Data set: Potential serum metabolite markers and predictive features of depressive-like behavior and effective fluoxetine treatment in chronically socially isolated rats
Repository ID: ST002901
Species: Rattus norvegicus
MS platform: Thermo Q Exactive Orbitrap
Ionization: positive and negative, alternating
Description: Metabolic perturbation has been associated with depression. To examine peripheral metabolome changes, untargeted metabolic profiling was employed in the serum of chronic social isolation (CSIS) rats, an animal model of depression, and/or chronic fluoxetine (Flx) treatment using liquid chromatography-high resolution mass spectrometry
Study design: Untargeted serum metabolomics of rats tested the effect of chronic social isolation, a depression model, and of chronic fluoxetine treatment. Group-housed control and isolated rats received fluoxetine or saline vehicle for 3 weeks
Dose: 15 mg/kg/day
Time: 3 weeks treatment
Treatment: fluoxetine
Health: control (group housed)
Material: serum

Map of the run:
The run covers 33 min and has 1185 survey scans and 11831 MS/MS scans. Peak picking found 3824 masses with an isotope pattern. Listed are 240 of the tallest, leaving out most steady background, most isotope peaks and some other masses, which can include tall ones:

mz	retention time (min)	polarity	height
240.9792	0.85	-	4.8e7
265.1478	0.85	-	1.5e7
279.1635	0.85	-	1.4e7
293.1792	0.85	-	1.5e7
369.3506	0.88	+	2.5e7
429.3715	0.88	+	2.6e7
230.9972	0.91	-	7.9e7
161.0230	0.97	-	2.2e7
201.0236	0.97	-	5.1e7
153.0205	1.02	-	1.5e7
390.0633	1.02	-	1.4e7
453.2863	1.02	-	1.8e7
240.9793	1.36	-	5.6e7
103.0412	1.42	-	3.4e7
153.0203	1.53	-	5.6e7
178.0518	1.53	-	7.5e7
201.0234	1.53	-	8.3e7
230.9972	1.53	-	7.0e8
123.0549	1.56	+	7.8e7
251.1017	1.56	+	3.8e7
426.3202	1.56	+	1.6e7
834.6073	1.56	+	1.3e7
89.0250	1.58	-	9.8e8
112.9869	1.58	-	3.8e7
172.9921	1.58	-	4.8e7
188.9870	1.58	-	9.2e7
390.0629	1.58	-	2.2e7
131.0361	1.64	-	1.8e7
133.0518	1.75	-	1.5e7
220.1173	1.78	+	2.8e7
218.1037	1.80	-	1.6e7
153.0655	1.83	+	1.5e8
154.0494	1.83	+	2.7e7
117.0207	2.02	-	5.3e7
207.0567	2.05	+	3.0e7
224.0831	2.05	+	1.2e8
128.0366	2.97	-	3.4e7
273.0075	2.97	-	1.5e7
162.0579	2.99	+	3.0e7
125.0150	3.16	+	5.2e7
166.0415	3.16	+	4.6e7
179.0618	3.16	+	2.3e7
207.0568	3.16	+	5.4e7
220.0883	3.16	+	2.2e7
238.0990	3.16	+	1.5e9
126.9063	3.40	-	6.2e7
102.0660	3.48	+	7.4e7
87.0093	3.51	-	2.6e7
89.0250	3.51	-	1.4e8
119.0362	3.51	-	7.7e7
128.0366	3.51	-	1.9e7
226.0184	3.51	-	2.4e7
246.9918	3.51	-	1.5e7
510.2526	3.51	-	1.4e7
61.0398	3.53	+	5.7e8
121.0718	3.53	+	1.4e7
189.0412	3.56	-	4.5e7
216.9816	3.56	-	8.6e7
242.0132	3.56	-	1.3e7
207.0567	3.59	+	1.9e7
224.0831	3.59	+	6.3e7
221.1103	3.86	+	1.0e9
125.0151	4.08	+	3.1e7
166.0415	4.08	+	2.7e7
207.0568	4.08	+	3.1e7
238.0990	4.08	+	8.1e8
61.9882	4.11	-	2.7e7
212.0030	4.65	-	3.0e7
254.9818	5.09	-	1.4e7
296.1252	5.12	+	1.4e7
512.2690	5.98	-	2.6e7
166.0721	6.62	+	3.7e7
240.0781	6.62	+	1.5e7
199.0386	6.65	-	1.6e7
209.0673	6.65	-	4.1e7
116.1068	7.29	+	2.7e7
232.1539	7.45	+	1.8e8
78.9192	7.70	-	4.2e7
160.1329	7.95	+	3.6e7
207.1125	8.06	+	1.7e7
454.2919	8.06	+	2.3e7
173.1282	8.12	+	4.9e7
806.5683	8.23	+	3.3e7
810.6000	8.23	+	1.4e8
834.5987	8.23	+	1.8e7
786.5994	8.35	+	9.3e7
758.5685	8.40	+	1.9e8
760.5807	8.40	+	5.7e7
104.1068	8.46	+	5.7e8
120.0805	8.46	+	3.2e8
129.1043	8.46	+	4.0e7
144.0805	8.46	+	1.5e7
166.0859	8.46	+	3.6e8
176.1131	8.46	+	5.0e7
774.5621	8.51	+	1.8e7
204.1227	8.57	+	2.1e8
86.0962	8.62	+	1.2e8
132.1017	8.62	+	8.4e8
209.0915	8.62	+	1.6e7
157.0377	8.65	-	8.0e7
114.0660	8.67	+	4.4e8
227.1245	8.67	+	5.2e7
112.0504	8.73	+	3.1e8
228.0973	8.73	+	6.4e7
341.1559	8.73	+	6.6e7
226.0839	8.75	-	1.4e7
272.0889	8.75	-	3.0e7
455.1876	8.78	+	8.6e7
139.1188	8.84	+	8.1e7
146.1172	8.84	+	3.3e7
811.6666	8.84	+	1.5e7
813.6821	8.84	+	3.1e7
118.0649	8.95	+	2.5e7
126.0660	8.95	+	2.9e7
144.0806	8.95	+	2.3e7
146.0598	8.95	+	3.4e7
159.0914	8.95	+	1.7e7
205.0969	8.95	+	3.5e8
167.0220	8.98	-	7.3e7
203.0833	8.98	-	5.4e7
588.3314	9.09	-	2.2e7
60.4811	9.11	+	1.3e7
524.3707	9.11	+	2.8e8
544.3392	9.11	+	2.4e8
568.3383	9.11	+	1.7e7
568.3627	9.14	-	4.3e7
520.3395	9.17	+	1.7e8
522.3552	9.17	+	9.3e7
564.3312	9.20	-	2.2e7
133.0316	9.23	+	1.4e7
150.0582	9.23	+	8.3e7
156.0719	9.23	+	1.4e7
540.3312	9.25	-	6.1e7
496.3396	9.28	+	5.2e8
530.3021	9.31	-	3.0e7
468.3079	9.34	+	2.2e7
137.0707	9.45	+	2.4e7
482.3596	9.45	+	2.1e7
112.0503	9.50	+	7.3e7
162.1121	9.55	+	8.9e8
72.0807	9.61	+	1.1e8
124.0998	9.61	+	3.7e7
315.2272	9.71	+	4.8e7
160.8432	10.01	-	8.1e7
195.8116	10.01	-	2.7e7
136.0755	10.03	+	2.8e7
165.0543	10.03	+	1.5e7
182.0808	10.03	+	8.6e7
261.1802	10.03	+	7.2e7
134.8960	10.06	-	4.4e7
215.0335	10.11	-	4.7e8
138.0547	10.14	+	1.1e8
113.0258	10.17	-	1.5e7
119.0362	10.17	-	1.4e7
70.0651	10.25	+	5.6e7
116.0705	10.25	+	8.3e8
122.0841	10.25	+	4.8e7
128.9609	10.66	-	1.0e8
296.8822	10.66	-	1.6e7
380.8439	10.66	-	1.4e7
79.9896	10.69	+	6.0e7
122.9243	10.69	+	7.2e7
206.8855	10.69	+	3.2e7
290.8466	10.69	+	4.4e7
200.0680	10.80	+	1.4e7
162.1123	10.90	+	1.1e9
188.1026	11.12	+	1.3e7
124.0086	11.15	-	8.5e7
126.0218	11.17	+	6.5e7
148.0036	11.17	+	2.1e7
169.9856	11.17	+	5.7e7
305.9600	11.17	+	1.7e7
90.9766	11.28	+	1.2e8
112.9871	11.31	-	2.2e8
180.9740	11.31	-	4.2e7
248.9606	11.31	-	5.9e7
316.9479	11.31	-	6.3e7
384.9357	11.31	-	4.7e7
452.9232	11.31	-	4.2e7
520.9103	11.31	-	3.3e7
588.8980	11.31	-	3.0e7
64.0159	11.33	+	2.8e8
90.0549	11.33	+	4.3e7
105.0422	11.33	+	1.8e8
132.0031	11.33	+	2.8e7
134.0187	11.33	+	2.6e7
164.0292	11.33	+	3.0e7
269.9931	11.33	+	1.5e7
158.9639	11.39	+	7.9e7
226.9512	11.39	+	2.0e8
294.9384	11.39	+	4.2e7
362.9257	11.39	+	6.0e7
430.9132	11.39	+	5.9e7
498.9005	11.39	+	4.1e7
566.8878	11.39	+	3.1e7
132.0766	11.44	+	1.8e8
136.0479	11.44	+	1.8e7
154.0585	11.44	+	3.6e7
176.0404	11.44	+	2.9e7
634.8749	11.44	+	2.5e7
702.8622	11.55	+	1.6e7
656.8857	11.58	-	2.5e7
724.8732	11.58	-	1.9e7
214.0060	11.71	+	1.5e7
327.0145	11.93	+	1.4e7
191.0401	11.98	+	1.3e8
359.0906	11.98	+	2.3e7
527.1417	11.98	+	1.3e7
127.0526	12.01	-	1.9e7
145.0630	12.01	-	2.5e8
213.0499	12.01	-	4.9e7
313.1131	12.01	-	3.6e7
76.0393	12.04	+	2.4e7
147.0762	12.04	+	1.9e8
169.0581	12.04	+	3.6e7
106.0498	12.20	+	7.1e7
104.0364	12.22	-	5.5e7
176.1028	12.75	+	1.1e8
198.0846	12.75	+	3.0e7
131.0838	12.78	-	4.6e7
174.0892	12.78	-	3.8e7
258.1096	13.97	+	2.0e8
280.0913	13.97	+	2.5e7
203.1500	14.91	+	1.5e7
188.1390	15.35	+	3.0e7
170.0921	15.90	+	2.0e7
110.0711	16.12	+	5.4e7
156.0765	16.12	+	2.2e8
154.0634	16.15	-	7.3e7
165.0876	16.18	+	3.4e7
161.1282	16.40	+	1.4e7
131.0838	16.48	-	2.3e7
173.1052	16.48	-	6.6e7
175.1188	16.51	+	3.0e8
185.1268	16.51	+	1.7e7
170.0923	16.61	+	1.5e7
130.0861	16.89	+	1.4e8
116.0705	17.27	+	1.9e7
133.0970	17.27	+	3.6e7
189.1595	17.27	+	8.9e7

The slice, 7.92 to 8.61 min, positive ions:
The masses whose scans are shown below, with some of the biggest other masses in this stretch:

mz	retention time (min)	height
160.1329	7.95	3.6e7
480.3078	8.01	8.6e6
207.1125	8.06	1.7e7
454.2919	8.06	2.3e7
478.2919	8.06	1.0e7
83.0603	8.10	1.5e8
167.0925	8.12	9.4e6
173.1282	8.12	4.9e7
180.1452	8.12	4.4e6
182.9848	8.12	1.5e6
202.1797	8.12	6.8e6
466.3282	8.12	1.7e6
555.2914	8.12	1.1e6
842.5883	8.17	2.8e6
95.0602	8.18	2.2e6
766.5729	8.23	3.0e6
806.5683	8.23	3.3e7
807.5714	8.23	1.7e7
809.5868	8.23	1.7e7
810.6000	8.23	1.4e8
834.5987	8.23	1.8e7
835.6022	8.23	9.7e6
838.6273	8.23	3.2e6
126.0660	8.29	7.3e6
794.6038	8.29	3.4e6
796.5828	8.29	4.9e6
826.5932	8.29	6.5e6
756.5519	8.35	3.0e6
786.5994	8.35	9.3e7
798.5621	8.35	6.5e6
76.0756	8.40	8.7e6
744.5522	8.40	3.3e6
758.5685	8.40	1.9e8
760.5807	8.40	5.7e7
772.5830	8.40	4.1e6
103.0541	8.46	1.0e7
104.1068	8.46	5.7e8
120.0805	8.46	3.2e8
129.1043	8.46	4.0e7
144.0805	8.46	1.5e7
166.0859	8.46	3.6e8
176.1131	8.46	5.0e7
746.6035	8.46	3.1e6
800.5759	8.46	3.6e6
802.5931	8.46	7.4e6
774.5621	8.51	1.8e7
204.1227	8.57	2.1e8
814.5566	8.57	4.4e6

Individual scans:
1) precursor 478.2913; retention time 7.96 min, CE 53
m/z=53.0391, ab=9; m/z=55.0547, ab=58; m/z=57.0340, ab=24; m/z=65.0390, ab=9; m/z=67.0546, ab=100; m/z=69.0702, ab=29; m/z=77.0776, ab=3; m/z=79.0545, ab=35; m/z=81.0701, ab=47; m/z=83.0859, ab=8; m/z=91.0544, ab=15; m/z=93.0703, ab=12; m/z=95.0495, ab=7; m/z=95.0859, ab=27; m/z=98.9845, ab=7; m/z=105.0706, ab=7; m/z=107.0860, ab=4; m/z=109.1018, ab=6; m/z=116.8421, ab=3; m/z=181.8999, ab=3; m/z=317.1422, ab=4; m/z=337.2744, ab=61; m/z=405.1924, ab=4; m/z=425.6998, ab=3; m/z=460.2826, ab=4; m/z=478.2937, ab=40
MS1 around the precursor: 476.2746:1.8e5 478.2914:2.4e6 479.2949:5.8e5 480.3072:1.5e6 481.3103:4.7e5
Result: lysophosphatidylethanolamine; LPE 18:2; C23H44NO7P; [M+H]+. Double-bond position and branching are not determined.

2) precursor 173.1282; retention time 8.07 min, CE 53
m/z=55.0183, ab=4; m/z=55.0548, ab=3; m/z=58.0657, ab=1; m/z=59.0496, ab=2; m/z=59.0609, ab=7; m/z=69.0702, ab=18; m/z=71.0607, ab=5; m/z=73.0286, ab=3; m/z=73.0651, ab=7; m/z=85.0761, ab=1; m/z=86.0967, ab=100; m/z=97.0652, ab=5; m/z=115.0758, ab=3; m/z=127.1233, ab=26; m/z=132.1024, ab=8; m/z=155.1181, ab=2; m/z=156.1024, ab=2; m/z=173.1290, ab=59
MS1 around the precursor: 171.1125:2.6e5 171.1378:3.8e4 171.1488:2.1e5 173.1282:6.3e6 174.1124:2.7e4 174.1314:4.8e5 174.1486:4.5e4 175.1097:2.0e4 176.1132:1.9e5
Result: Fragment formulas: 127.1233 C7H15N2+, 86.0967 C5H12N+, 71.0607 C3H7N2+, 69.0702 C5H9+, 59.0609 C2H7N2+, 59.0496 C3H7O+. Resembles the [M+H]+ spectrum of 2-methyl-2-(piperidin-1-yl)propanoic acid (CC(C)(C(=O)O)N1CCCCC1, m/z 172.1332); the precursor differs by +N -CH. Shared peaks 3, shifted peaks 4. Likely C8H16N2O2, observed as [M+H]+. Treat the relationship as a lead only.

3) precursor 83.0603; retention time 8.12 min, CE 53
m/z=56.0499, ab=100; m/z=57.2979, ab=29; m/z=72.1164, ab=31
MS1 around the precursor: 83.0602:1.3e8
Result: Likely formula C4H6N2 ([M+H]+, ion C4H7N2+). This scan alone may not settle the call. Estimated probability 0.71.
Structure candidates for C4H6N2 [M+H]+, most likely first:
  Fomepizole, Cc1cn[nH]c1 (37%)
  1-Methylimidazole, Cn1ccnc1 (9%)
  4-methylimidazole, Cc1cnc[nH]1 (4%)
  something else (50%)

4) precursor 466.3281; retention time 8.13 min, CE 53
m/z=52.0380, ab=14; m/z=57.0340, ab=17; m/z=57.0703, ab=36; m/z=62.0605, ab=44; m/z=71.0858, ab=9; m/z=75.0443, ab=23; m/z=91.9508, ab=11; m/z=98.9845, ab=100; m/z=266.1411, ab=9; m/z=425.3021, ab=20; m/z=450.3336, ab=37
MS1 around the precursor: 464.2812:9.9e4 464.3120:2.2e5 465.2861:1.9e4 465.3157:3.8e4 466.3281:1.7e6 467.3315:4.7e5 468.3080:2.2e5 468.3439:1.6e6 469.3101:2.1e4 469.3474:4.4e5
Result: Best ion formula, uncertain: C23H49NO6P+. Estimated probability 0.73.

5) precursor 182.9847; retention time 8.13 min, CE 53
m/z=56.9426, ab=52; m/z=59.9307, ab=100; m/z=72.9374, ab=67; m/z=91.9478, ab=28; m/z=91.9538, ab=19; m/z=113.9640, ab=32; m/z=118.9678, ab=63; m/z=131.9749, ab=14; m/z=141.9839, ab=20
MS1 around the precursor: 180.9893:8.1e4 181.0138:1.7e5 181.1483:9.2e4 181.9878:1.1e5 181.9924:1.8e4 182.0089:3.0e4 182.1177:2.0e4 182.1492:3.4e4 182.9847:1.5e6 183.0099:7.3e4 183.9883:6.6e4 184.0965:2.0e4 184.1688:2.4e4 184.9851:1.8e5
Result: Likely inorganic or metal-containing ion. Estimated probability 0.80.

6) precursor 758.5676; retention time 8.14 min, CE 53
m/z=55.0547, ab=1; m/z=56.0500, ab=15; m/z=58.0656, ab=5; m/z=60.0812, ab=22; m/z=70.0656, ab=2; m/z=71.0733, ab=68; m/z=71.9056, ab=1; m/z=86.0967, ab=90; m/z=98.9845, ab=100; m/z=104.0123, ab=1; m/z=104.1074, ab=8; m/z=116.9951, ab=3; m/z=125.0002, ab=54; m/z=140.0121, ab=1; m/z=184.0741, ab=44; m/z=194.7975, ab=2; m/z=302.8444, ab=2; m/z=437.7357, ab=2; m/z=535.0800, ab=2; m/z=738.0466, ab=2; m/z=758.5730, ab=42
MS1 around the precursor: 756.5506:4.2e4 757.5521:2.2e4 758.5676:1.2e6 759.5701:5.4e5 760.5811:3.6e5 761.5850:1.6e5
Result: Lipid PC 34:2 (C42H80NO8P, [M+H]+), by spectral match. Only the total of carbons and double bonds is known.

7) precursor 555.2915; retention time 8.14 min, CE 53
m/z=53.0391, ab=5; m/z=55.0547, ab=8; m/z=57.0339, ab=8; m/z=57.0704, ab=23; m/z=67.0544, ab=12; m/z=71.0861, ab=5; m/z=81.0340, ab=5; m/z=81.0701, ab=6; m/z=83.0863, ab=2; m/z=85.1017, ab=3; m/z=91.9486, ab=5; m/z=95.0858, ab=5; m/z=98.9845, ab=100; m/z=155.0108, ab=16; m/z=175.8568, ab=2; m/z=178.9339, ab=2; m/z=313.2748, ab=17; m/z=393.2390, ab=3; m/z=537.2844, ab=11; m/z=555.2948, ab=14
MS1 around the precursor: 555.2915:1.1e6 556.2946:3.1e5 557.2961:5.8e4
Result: Tentatively the lipid LPI 16:0 (C25H49O12P, [M+H-H2O]+). Estimated probability 0.60.

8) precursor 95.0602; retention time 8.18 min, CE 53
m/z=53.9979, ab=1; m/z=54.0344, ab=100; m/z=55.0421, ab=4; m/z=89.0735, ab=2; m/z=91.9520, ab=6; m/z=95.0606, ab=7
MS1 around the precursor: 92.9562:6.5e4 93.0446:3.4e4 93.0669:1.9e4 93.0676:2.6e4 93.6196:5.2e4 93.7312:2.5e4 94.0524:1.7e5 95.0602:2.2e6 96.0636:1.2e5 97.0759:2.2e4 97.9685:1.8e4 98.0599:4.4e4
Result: Ion formula C5H7N2+; adduct and structure open. Estimated probability 1.00.

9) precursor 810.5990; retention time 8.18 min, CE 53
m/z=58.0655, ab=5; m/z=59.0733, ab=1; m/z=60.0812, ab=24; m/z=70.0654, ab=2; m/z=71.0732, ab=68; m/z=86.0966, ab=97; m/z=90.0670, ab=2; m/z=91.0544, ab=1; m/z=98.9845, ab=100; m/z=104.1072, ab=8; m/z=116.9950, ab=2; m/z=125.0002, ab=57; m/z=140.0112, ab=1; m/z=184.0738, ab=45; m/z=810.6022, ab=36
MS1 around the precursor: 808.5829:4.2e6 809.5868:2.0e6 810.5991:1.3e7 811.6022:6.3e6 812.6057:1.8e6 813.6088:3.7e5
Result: [M+H]+ of PC 38:4, C46H84NO8P. Estimated probability 0.97.

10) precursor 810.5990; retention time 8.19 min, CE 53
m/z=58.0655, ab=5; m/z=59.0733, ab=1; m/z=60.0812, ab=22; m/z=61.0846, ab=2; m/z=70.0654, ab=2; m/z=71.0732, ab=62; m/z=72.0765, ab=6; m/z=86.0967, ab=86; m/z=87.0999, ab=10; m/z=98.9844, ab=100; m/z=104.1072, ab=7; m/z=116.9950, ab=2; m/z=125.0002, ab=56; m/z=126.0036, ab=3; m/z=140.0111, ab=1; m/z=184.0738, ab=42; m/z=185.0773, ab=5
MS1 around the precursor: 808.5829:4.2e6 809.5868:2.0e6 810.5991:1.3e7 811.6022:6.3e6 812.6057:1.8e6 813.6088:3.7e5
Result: [M+H]+ of PC 38:4, C46H84NO8P. Estimated probability 0.97.

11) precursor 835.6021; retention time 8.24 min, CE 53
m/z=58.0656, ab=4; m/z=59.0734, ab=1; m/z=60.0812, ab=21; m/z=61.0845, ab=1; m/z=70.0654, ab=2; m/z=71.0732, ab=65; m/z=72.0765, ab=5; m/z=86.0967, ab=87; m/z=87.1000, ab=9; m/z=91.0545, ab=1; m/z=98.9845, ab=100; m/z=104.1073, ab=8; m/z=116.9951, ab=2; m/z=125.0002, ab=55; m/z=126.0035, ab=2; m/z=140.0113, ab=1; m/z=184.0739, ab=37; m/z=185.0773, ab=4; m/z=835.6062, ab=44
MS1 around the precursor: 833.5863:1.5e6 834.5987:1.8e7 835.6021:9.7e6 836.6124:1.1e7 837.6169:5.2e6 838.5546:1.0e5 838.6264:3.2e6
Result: Probably PC 40:6, C48H84NO8P, as [M+H]+. What was isolated is the M+1 isotope of that ion. Estimated probability 0.86.

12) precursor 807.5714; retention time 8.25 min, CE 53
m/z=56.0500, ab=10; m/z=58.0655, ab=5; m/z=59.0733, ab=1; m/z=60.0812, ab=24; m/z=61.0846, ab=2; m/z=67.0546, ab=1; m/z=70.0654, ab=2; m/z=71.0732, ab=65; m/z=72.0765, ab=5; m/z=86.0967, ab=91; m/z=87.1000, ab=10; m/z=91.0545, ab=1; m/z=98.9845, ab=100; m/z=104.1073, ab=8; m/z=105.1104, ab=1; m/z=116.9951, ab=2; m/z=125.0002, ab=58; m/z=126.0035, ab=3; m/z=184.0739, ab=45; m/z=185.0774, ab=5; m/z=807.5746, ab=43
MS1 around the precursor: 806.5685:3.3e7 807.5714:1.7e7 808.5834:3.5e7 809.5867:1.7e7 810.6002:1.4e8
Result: Probably PC 38:6, C46H80NO8P, as [M+H]+. What was isolated is the M+1 isotope of that ion. Estimated probability 0.87.

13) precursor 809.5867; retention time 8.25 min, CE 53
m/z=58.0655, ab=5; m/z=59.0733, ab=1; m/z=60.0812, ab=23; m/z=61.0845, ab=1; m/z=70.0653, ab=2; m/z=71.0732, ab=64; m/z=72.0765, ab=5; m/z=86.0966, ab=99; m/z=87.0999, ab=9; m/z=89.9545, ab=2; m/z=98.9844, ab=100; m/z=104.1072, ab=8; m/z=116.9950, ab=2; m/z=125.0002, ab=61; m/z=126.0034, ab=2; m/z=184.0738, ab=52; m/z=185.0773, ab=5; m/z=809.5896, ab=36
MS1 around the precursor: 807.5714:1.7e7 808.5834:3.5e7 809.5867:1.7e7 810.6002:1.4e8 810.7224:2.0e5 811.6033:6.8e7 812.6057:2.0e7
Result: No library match. Formula: undetermined.

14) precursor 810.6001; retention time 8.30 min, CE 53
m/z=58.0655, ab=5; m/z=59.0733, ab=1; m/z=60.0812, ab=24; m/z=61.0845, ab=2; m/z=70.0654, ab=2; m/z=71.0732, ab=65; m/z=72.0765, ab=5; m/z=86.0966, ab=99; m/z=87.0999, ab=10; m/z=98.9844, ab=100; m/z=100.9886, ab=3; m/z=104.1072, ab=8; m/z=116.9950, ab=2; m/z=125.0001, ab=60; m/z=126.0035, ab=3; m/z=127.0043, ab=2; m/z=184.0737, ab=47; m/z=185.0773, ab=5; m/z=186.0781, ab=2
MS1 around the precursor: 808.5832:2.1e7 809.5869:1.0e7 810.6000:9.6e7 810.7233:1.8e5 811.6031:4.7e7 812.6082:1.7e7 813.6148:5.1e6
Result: Fragment formulas: 184.0737 C5H15NO4P+, 125.0001 C2H6O4P+, 98.9844 H4O4P+, 86.0966 C5H12N+. [M+H]+ of PC 38:4, C46H84NO8P. Estimated probability 0.97.

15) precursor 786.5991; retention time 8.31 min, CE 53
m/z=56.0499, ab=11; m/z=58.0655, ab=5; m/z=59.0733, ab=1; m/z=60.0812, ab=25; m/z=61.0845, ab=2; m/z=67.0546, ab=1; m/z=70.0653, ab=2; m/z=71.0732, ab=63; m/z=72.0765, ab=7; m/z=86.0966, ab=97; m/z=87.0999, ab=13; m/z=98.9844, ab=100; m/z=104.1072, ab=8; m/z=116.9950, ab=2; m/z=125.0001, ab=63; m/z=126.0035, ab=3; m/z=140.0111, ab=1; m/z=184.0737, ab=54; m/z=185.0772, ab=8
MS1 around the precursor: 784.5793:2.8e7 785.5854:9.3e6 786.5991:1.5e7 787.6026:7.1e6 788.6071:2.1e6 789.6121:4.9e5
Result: Level 3: PC 36:2 | C44H84NO8P | [M+H]+.

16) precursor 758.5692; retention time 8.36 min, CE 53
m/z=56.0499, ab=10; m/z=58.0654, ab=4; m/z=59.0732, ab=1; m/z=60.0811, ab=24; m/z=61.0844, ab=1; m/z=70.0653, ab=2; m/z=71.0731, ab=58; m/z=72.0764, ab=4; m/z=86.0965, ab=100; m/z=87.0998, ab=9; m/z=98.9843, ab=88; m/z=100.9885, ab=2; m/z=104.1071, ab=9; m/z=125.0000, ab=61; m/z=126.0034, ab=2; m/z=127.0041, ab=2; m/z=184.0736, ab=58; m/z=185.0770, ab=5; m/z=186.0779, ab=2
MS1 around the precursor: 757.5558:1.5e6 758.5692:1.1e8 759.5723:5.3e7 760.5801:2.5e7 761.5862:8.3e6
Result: [M+H]+ of PC 34:2, C42H80NO8P (rule-based lipid annotation).

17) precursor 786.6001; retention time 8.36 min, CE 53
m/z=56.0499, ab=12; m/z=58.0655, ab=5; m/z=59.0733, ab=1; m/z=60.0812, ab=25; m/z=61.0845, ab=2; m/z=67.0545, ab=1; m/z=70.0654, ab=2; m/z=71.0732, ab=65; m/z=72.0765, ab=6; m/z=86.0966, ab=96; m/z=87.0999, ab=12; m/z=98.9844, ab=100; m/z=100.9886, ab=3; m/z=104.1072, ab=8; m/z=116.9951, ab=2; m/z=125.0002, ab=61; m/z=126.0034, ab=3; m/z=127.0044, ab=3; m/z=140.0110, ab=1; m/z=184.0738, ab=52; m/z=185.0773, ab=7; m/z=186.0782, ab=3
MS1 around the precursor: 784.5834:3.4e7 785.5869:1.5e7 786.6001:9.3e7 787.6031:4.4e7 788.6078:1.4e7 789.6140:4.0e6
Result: PC 36:2, C44H84NO8P, [M+H]+; phosphatidylcholine by its class-specific fragments.

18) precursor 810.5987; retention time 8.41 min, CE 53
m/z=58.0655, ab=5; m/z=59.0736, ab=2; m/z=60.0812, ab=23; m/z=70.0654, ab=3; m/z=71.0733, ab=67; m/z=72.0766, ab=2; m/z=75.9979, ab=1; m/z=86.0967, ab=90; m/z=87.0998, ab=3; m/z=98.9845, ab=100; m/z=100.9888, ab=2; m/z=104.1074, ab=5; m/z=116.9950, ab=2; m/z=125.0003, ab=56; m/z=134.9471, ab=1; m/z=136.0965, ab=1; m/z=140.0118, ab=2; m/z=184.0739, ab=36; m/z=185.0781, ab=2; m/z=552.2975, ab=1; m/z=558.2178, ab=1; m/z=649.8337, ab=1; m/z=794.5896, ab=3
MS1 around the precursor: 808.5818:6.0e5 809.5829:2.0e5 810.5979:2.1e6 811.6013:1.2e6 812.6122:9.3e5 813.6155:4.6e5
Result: Assigned ions: 184.0739 C5H15NO4P+, 125.0003 C2H6O4P+, 98.9845 H4O4P+, 86.0967 C5H12N+. [M+H]+ of PC 38:4, C46H84NO8P. Estimated probability 0.97.

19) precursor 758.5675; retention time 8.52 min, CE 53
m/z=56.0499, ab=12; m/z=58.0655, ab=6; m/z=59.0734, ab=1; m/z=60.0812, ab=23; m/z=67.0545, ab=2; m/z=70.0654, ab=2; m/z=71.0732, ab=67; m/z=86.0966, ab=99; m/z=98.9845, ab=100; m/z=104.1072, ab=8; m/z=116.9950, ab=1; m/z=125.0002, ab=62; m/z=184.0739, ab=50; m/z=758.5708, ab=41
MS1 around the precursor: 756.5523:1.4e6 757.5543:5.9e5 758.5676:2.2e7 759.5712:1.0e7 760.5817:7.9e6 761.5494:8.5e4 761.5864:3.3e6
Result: Level 3: PC 34:2 | C42H80NO8P | [M+H]+.

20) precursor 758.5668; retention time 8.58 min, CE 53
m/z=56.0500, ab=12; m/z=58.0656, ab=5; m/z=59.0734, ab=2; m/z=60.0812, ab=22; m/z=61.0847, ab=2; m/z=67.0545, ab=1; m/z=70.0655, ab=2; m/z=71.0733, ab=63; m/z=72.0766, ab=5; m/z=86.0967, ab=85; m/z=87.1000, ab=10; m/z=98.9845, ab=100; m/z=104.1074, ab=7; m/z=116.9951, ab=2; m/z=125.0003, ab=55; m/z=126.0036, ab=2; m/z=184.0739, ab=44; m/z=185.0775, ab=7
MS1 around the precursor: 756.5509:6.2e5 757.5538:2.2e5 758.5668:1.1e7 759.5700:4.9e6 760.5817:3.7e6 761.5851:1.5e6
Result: Assigned product ions: 184.0739 C5H15NO4P+, 125.0003 C2H6O4P+, 98.9845 H4O4P+, 86.0967 C5H12N+. PC 34:2, C42H80NO8P, [M+H]+ (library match).

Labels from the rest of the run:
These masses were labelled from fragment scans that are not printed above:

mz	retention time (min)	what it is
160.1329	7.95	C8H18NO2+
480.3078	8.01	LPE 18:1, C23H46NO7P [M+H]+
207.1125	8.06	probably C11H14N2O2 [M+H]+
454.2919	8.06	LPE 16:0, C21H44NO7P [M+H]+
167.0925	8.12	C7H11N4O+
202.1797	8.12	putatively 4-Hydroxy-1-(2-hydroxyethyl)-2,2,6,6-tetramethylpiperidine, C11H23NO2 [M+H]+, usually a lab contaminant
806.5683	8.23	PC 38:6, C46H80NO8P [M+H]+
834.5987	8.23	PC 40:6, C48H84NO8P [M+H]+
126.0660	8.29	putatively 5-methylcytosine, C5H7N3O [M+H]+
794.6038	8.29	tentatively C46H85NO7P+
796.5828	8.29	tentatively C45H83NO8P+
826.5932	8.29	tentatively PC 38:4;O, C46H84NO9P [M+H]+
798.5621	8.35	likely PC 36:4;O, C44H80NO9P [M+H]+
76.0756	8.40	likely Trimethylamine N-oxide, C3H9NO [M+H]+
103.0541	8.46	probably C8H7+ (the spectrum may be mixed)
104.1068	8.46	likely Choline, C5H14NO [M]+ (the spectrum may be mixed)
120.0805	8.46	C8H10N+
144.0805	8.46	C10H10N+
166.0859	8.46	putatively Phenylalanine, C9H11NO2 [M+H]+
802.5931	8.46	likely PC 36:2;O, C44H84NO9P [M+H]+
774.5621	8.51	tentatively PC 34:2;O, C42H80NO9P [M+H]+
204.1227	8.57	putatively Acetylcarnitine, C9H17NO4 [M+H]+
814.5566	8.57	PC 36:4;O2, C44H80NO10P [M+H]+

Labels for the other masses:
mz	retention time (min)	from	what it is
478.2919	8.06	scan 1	LPE 18:2, C23H44NO7P [M+H]+
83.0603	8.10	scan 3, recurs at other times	probably C4H6N2 [M+H]+ (perhaps background, or a peak's tail)
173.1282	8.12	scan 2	probably C8H16N2O2 [M+H]+
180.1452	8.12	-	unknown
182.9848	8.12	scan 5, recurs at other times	probably an inorganic or metal-containing ion (perhaps background, or a peak's tail)
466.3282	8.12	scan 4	tentatively C23H49NO6P+
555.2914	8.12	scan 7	tentatively LPI 16:0, C25H49O12P [M+H-H2O]+
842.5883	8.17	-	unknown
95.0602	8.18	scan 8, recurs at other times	C5H7N2+ (perhaps background, or a peak's tail)
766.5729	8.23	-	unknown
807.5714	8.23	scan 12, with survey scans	probably an isotope peak of 806.5683
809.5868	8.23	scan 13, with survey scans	probably an isotope peak of 808.5833
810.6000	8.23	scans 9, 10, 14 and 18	PC 38:4, C46H84NO8P [M+H]+
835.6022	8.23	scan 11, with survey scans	probably an isotope peak of 834.5987
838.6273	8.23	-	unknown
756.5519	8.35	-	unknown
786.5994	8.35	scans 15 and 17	PC 36:2, C44H84NO8P [M+H]+
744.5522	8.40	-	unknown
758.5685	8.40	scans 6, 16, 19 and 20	putatively PC 34:2, C42H80NO8P [M+H]+
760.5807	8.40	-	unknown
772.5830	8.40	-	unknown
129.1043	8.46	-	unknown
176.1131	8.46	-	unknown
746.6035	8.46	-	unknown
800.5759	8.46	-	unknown